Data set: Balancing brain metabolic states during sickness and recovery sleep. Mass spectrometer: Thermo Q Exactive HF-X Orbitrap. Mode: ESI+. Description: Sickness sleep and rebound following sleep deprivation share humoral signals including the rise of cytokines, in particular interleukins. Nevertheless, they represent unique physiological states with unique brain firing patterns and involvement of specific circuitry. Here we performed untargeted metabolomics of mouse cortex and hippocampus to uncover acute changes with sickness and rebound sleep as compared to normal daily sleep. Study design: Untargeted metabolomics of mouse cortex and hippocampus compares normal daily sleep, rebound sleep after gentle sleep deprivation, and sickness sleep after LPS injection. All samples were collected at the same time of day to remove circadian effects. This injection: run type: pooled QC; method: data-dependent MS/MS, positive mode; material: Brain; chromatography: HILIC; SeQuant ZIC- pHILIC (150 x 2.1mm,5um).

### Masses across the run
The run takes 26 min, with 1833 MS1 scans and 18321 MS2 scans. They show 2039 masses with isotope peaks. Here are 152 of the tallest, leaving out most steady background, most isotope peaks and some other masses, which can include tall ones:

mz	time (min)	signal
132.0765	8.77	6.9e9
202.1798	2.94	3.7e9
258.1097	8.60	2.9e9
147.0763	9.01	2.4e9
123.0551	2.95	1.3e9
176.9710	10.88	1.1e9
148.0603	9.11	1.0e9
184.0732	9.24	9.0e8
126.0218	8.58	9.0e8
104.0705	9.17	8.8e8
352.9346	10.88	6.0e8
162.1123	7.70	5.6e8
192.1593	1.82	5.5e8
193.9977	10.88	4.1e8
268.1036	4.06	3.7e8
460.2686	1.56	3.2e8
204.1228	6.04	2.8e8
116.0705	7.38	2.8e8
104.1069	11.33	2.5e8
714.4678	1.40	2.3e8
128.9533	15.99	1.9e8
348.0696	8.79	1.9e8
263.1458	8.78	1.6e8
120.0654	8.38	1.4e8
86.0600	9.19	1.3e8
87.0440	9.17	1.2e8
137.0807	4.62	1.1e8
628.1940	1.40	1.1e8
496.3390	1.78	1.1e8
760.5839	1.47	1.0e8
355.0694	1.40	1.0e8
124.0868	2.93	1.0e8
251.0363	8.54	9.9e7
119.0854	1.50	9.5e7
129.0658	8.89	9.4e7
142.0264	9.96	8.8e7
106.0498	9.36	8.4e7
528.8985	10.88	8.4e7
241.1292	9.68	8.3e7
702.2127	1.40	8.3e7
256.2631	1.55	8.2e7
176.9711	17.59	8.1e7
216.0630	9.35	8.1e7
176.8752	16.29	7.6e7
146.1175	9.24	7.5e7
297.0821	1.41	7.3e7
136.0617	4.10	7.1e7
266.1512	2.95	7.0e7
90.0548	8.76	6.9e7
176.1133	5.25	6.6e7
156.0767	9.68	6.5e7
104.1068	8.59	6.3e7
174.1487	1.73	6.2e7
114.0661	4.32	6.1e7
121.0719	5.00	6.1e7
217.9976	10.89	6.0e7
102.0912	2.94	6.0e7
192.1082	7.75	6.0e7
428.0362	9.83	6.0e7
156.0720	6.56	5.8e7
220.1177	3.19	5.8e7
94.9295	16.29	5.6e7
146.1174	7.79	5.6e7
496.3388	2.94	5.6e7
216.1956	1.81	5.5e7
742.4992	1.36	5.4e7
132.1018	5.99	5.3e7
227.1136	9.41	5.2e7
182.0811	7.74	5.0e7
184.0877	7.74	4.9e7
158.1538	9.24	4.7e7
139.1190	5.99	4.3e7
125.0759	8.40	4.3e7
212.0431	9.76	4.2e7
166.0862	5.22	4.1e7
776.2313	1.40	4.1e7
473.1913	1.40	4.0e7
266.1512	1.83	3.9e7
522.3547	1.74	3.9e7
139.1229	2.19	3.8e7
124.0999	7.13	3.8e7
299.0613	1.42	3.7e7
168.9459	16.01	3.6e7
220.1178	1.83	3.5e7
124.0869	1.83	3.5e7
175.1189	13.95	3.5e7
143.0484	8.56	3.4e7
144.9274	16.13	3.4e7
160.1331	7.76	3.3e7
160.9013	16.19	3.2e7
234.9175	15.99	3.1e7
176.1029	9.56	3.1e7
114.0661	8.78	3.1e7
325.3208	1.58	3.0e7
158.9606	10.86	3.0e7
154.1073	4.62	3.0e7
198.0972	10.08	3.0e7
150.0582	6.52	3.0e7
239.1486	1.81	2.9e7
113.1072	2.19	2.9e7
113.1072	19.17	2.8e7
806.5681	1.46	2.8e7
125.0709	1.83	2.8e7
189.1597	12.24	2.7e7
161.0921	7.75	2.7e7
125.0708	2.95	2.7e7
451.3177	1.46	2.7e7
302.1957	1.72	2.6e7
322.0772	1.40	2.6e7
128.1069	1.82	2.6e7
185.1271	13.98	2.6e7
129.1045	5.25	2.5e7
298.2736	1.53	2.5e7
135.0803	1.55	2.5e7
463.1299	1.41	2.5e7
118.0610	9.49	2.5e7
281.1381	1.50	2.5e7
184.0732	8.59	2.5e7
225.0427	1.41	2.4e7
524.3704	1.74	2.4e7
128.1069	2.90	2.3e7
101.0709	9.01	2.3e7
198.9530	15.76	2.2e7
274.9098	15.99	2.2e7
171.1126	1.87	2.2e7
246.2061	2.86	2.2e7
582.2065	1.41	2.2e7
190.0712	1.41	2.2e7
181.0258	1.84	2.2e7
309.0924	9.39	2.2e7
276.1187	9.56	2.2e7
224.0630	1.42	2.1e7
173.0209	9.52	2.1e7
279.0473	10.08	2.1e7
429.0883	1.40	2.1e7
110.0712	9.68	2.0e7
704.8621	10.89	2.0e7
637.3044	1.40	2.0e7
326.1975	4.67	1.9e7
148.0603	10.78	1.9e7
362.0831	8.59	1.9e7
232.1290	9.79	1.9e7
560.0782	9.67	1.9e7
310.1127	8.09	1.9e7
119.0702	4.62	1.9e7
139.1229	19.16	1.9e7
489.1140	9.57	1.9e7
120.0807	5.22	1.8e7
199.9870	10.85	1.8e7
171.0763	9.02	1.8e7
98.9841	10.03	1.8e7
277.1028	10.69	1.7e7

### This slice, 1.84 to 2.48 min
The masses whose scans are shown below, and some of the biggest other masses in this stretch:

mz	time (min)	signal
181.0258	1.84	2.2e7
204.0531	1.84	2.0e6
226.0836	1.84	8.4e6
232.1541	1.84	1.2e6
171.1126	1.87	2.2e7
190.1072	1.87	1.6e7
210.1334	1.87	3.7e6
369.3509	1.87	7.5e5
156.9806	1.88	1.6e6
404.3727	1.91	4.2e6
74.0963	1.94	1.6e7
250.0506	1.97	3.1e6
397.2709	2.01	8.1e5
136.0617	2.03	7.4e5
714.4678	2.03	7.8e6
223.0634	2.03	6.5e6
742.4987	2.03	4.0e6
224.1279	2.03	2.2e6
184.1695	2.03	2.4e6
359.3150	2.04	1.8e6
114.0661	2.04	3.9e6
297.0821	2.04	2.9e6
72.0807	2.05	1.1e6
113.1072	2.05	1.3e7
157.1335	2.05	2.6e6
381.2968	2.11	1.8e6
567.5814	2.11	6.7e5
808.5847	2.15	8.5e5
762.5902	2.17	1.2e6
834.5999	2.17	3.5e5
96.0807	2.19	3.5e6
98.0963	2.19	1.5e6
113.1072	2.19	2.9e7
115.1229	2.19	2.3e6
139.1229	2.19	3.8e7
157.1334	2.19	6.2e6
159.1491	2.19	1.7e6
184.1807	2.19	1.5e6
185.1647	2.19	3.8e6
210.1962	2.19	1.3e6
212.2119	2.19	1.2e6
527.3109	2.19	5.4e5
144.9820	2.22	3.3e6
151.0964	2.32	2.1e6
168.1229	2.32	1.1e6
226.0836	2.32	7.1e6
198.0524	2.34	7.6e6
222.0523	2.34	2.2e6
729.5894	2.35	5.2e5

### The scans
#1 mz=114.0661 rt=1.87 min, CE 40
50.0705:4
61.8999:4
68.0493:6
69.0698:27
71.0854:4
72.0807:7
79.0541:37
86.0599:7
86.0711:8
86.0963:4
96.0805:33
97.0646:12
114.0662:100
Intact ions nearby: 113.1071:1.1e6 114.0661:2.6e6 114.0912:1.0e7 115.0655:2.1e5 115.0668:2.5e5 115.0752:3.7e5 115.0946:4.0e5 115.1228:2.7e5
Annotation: Ion formula C4H8N3O+; adduct and structure open. This scan alone may not settle the call. The spectrum may be mixed.

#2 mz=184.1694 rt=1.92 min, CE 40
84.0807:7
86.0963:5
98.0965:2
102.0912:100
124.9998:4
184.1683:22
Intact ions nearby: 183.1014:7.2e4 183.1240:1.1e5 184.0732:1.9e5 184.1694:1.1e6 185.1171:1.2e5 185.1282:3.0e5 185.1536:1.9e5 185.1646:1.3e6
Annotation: C11H22NO+; most likely C11H21NO as [M+H]+. No structure assigned.

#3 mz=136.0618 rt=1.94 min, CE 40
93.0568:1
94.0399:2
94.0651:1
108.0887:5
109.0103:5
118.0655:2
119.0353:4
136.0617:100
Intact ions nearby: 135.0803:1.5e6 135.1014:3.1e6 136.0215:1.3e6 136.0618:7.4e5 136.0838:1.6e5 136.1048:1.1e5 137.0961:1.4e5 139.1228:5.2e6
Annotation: Ion formula C5H6N5+; adduct and structure open. This scan alone may not settle the call. The spectrum may be mixed.

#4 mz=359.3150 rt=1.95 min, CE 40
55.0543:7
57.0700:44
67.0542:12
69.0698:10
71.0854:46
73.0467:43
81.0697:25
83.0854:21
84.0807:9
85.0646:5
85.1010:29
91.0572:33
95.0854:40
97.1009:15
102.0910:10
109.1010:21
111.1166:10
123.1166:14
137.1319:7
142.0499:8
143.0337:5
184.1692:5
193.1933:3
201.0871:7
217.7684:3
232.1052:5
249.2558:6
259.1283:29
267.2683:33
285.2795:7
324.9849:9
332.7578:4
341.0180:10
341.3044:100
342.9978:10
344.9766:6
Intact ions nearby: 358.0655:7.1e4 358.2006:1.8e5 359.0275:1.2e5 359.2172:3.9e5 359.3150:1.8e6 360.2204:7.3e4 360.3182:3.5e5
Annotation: Probably MG 18:0, C21H42O4, as [M+H]+.

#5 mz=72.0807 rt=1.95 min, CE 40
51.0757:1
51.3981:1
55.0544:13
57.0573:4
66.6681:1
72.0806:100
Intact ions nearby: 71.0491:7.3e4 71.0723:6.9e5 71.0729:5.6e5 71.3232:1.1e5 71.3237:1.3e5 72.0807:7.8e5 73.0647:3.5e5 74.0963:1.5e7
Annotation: Ion formula C4H10N+; adduct and structure open.

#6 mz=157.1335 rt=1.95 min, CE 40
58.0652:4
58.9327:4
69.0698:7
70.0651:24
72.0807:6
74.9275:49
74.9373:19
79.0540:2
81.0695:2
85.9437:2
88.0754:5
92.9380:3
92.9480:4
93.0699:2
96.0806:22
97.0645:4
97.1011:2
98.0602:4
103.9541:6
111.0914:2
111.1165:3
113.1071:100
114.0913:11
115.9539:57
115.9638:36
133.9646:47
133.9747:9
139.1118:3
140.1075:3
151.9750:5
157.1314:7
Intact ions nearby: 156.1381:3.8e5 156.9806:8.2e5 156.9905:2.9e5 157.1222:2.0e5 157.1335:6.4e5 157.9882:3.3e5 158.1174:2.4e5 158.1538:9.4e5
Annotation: Ion formula C8H17N2O+; adduct and structure open. Much of the strong signal is not assigned to this ion. The spectrum may be mixed.

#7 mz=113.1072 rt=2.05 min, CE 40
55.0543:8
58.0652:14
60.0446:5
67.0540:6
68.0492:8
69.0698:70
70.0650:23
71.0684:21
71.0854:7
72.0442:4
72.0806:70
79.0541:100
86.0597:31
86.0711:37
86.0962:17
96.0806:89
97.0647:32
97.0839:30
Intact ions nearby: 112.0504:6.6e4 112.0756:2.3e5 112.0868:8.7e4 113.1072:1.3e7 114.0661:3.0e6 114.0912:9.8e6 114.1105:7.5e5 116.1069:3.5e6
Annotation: Ion formula C6H13N2+; adduct and structure open.

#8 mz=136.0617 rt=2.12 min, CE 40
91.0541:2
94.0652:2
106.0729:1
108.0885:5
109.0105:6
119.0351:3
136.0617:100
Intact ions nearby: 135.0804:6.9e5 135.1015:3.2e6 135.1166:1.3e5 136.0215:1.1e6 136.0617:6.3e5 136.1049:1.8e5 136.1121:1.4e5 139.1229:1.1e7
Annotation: Ion formula C5H6N5+; adduct and structure open. The spectrum may be mixed.

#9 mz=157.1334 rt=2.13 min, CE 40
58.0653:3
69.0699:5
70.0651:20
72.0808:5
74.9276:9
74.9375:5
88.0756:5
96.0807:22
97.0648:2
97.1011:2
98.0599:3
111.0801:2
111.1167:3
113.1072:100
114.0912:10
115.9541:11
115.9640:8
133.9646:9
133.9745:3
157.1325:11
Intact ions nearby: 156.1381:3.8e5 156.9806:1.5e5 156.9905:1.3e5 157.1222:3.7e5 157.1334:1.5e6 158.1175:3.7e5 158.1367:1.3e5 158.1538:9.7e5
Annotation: Ion formula C8H17N2O+; adduct and structure open.

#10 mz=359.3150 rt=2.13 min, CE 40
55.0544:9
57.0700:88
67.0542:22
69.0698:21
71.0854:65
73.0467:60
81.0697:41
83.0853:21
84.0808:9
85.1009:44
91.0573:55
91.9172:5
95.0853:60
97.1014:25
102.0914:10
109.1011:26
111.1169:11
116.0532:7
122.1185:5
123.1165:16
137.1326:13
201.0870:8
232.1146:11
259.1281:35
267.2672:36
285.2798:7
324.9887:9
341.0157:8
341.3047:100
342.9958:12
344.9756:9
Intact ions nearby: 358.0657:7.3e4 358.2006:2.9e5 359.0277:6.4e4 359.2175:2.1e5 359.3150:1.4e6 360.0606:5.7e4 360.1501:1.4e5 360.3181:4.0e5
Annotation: Level 3: C21H42O4 | [M+H]+ | MG 18:0 or isomer. Branching and the place of the chain on the backbone are not determined. Belongs to monoacylglycerol.

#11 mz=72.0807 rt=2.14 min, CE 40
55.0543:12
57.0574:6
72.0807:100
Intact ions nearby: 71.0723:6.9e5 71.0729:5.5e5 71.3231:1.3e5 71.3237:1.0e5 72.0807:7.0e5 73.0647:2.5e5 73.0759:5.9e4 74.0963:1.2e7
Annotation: C4H10N+; most likely C4H9N as [M+H]+. No structure assigned.
Structure candidates, most likely first: 12% Pyrrolidine, C1CCNC1 as [M+H]+; 5% 1-amino-2-methylpropan-2-ol, CC(C)(O)CN as [M+H-H2O]+; 83% something else

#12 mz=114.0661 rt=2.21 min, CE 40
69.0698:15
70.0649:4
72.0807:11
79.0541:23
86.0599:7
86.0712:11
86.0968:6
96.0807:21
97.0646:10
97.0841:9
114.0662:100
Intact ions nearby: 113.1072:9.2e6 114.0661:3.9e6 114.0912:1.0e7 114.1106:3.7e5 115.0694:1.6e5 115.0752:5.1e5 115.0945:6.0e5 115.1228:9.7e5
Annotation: Ion formula C4H8N3O+; adduct and structure open. This scan alone may not settle the call. The spectrum may be mixed.

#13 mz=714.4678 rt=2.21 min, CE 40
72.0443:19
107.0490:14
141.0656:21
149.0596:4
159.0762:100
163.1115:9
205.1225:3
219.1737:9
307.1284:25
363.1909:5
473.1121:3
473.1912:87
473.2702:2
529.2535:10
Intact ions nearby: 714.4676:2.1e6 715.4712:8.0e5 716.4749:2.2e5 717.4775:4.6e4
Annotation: Likely Antioxidant 697, CC(C)(C)c1cc(CCC(=O)OCCNC(=O)C(=O)NCCOC(=O)CCc2cc(C(C)(C)C)c(O)c(C(C)(C)C)c2)cc(C(C)(C)C)c1O (C40H60N2O8, [M+NH4]+). Likely class: Carboxylic acids and derivatives.
Structure candidates for C40H60N2O8 [M+NH4]+, most likely first: 87% Antioxidant 697, CC(C)(C)c1cc(CCC(=O)OCCNC(=O)C(=O)NCCOC(=O)CCc2cc(C(C)(C)C)c(O)c(C(C)(C)C)c2)cc(C(C)(C)C)c1O; 13% something else

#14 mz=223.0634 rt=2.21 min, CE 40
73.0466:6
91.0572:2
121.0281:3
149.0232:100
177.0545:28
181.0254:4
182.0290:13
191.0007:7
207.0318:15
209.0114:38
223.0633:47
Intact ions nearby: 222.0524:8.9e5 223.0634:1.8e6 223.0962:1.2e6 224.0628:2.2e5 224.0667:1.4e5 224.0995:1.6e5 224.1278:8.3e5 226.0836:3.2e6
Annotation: Reads as calcium adduct ion (CaC10H15O3+).

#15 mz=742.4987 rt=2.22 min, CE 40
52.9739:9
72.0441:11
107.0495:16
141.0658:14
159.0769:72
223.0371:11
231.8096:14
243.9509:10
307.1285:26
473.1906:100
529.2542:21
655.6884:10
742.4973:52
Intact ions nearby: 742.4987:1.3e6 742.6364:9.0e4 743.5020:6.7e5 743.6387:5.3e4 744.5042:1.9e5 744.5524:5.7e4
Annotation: Tentative composition C42H68N3O8+.

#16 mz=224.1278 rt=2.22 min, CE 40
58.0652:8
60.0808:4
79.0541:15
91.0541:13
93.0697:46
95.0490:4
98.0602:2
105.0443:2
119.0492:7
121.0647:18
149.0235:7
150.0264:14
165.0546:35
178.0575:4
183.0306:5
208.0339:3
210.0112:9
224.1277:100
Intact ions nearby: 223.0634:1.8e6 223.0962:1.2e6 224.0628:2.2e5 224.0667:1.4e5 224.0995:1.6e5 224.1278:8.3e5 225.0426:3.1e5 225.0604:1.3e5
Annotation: Ion formula C12H18NO3+; adduct and structure open.
Structure candidates for C12H18NO3 [M]+, most likely first: 10% tyrosine betaine, C[N+](C)(C)C(Cc1ccc(O)cc1)C(=O)O; 5% C[N+](C)(C)CC(OC(=O)O)c1ccccc1 (in silico); 85% something else

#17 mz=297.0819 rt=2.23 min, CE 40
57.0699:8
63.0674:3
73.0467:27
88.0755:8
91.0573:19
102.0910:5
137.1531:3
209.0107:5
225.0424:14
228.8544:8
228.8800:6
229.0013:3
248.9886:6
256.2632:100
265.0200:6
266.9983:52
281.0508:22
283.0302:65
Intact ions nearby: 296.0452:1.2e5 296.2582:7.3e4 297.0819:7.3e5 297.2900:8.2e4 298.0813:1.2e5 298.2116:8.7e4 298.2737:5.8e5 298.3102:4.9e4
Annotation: Likely metal adduct ion.

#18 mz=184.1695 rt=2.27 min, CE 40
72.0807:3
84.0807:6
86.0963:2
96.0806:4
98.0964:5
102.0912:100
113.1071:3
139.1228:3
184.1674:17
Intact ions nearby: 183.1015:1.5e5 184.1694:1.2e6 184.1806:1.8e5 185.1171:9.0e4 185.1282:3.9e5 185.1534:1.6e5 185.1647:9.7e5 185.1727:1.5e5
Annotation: Tentative composition C11H22NO+.

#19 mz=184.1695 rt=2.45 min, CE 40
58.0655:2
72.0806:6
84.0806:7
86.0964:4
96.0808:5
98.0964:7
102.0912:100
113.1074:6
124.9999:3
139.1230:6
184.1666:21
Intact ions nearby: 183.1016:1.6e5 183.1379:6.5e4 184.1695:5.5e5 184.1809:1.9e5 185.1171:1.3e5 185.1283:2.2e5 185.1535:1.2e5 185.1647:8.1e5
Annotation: Ion formula C11H22NO+; adduct and structure open.

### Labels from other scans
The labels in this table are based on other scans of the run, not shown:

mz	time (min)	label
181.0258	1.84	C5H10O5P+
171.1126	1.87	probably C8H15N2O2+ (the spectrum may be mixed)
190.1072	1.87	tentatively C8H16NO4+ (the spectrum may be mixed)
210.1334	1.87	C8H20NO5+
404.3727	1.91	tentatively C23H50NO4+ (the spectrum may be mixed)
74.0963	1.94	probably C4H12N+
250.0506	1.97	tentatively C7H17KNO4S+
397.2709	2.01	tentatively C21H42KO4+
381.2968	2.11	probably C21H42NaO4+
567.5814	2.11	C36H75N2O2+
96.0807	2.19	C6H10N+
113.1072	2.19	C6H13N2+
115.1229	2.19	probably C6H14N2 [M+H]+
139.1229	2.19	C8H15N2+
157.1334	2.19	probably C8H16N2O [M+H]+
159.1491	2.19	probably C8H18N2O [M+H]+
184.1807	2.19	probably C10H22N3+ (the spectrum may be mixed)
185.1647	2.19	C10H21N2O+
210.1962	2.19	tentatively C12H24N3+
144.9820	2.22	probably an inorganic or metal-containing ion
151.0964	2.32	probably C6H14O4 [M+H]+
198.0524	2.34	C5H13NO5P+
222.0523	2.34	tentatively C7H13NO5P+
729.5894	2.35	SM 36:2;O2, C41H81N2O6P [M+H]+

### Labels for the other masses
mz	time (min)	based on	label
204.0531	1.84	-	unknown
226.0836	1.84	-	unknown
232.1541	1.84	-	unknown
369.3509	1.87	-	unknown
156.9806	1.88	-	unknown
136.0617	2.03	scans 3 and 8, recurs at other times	probably C5H6N5+ (the spectrum may be mixed) (perhaps background, or a peak's tail)
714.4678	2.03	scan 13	likely Antioxidant 697, C40H60N2O8 [M+NH4]+, usually a lab contaminant
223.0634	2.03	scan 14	probably a calcium adduct ion
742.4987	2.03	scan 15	tentatively C42H68N3O8+
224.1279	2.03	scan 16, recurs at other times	C12H18NO3+ (perhaps background, or a peak's tail)
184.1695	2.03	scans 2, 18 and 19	probably C11H21NO [M+H]+
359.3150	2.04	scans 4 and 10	likely MG 18:0, C21H42O4 [M+H]+
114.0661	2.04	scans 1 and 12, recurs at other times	probably C4H8N3O+ (the spectrum may be mixed) (perhaps background, or a peak's tail)
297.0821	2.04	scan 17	probably a metal adduct ion
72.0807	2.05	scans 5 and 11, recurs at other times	probably C4H9N [M+H]+ (perhaps background, or a peak's tail)
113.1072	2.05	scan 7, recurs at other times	C6H13N2+ (perhaps background, or a peak's tail)
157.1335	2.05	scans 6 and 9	probably C8H17N2O+ (the spectrum may be mixed)
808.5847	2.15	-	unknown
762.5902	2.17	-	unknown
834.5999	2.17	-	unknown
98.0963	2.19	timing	probably [M+H-NH3]+ of the molecule that gives 115.1229 (C6H14N2)
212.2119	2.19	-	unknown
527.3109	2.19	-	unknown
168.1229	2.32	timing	probably [M+NH4]+ of the molecule that gives 151.0964 (C6H14O4)
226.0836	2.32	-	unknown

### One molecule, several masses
- At 2.19 min, 2 masses probably come from one molecule, C6H14N2: 115.1229 [M+H]+ and 98.0963 [M+H-NH3]+.
- At 2.32 min, 2 masses probably come from one molecule, C6H14O4: 151.0964 [M+H]+ and 168.1229 [M+NH4]+.